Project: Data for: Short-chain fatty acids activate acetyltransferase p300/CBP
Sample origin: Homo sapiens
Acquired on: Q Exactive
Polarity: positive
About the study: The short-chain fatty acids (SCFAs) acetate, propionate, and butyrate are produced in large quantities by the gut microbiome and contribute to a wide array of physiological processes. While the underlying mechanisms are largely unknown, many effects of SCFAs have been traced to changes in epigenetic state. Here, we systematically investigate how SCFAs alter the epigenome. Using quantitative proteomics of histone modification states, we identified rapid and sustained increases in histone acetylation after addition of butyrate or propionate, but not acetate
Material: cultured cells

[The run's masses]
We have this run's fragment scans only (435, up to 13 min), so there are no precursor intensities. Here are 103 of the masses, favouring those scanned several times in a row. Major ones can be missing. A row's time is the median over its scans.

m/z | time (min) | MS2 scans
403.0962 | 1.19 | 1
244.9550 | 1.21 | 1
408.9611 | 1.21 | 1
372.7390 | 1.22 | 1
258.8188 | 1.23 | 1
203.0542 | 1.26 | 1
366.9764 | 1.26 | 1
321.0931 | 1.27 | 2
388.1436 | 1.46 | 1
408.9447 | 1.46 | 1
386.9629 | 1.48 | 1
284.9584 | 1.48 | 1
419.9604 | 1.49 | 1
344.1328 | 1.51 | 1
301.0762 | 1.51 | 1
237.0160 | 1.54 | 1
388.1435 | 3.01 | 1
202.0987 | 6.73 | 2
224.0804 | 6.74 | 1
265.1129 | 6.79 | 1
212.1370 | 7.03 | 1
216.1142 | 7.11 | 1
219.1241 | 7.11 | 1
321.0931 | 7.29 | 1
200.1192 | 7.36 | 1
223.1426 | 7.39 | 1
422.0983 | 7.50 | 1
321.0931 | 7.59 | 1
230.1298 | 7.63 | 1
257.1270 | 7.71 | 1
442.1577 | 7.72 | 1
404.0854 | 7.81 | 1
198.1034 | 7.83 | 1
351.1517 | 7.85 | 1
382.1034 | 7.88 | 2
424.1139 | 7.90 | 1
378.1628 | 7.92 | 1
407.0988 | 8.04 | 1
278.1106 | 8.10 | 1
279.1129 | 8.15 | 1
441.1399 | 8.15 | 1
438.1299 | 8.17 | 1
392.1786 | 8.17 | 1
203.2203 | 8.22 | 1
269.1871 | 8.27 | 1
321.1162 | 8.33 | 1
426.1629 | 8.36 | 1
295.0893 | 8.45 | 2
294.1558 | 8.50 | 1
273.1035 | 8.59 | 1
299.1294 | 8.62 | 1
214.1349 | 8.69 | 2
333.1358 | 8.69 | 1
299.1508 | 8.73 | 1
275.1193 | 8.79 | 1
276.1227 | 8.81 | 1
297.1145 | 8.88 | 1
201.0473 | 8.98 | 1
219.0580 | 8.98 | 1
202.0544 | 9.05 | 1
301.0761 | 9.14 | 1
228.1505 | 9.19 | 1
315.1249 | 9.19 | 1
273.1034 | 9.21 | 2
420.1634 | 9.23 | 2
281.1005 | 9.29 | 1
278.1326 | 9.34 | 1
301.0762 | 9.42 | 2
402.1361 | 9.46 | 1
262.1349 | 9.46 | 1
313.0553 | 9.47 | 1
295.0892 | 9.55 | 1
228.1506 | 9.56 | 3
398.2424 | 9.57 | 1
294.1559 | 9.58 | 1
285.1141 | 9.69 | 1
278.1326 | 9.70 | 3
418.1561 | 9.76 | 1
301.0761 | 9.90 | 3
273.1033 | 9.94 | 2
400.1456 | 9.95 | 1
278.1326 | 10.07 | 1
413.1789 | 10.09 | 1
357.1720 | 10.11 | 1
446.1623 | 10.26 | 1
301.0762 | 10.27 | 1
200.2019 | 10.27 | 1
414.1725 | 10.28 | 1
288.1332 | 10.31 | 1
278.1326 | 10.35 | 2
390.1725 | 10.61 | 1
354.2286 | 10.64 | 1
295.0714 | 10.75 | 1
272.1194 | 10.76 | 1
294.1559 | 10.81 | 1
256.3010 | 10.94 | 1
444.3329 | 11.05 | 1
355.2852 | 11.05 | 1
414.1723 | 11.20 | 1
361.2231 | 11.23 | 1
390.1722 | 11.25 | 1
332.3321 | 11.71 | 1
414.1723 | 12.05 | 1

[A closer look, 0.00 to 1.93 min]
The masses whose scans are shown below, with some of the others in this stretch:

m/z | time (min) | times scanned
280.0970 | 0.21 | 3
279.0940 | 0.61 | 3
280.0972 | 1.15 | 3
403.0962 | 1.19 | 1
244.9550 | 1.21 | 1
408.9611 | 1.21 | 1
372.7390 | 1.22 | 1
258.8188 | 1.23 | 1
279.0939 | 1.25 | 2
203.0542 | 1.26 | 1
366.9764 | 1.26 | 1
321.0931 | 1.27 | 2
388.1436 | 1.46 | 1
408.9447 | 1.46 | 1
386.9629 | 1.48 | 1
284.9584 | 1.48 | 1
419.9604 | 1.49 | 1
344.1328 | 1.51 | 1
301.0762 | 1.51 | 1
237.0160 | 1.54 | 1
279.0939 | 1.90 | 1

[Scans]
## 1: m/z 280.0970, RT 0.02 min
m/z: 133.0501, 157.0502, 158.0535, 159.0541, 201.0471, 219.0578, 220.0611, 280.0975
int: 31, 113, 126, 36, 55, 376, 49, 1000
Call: Tentative composition C18H16OP+. The selected precursor is its M+1 isotope peak.

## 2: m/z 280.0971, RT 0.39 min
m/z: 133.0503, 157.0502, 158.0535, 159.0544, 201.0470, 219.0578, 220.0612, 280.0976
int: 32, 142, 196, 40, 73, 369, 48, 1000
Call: Tentative composition C18H16OP+. The selected precursor is its M+1 isotope peak.

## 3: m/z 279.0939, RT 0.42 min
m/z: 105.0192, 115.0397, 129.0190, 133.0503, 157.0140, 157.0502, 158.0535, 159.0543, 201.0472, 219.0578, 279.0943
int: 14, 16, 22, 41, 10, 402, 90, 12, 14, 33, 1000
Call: Tentative composition C18H16OP+.

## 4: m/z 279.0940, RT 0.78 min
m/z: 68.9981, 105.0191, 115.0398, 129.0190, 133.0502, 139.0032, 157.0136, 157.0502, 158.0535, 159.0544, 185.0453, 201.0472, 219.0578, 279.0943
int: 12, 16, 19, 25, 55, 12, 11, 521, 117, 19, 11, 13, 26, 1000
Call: Tentative composition C18H16OP+.

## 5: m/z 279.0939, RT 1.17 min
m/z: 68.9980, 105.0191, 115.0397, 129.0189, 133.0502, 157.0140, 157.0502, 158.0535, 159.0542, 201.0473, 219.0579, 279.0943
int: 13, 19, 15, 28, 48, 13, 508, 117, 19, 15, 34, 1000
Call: Tentative composition C18H16OP+.

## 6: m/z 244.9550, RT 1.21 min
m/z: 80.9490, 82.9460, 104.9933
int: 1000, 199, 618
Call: Likely inorganic or metal-containing ion. Estimated probability 0.80.

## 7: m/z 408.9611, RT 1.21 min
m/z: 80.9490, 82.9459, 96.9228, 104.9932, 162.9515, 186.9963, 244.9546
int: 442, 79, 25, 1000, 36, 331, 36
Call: Reads as salt cluster ion (C8H12O8ClNa6+). Estimated probability 0.95.

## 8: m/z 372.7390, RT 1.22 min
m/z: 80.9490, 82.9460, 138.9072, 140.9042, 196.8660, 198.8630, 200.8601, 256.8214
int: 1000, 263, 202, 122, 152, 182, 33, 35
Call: Likely inorganic or metal-containing ion. Estimated probability 0.80.

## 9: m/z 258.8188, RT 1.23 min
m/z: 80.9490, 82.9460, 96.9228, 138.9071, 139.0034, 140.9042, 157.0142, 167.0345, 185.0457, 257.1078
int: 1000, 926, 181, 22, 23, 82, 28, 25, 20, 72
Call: Likely inorganic or metal-containing ion. Estimated probability 0.80.

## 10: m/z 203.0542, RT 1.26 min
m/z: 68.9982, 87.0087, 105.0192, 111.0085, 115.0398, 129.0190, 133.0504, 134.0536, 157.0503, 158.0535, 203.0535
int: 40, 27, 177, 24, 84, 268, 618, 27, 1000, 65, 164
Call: By mass alone: 115.0398 C5H7O3+, 105.0192 C3H5O4+.

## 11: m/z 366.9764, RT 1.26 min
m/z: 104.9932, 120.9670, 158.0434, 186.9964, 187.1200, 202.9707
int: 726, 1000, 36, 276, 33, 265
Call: Reads as salt cluster ion (C6H12O10PNa4+). Estimated probability 0.93.

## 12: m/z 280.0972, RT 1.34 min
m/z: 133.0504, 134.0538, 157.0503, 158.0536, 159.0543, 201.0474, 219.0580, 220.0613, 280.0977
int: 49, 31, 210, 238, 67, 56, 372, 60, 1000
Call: Tentative composition C18H16OP+. The selected precursor is its M+1 isotope peak.

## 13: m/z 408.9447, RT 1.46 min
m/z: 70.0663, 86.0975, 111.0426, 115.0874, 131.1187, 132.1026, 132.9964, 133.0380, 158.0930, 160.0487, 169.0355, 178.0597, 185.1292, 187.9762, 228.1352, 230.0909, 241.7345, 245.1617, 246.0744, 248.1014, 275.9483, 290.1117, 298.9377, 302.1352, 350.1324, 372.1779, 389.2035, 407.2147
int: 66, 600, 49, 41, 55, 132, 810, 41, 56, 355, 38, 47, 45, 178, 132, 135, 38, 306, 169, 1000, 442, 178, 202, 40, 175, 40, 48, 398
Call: By mass alone: 158.0930 C6H12N3O2+, 132.1026 C6H14NO2+, 131.1187 C6H15N2O+.

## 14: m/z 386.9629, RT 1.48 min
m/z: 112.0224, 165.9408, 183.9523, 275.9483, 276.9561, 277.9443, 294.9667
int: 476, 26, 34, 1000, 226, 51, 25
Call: Likely inorganic or metal-containing ion. Estimated probability 0.80.

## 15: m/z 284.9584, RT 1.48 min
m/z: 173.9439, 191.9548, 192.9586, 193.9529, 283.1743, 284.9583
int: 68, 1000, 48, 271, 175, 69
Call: Likely inorganic or metal-containing ion. Estimated probability 0.80.

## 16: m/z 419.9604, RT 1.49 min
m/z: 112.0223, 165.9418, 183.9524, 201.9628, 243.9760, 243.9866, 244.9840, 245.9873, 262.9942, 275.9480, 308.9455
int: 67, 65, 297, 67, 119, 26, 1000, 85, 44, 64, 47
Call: Likely inorganic or metal-containing ion. Estimated probability 0.80.

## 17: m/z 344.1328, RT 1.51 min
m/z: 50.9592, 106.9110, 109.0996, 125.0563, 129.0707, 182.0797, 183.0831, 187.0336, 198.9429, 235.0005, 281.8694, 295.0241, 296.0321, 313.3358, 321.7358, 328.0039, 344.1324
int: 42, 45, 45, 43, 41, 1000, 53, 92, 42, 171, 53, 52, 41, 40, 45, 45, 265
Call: Tentative composition C13H23NNaO8+. Estimated probability 0.54.
Assigned peaks:
344.1324 C13H23NNaO8+ (precursor)
182.0797 C7H13NNaO3+
129.0707 C10H9+

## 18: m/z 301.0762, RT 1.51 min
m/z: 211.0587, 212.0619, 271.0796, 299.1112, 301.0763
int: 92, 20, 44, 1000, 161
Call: Tentative composition C18H15NaOP+. Another ion of the same compound would help confirm this. Some main peaks are unassigned, so the spectrum may be mixed.

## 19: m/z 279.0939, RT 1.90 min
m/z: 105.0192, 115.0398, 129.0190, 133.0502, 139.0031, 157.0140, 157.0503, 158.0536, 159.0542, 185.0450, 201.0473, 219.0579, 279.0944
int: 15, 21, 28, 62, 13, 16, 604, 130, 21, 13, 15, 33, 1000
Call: Tentative composition C18H16OP+.

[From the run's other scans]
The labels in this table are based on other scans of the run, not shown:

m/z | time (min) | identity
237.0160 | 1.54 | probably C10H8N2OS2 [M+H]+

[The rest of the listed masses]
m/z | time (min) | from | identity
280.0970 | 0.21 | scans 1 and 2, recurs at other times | perhaps an isotope peak of C18H16OP+ (perhaps background, or a peak's tail)
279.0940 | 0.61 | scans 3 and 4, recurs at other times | tentatively C18H16OP+ (perhaps background, or a peak's tail)
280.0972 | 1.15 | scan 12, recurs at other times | perhaps an isotope peak of C18H16OP+ (perhaps background, or a peak's tail)
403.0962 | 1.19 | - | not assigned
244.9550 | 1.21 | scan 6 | probably an inorganic or metal-containing ion
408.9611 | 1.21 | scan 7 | probably a salt cluster ion
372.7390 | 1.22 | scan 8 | probably an inorganic or metal-containing ion
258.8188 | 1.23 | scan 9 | probably an inorganic or metal-containing ion
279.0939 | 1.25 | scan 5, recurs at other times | tentatively C18H16OP+ (perhaps background, or a peak's tail)
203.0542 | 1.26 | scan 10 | not assigned
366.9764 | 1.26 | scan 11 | probably a salt cluster ion
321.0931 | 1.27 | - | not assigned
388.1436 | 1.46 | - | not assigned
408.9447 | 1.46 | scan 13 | not assigned
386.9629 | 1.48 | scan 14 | probably an inorganic or metal-containing ion
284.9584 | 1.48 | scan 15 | probably an inorganic or metal-containing ion
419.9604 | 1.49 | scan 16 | probably an inorganic or metal-containing ion
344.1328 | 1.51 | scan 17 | tentatively C13H23NNaO8+
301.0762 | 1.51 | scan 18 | tentatively C18H15NaOP+ (the spectrum may be mixed)
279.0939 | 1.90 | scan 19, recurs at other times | tentatively C18H16OP+ (perhaps background, or a peak's tail)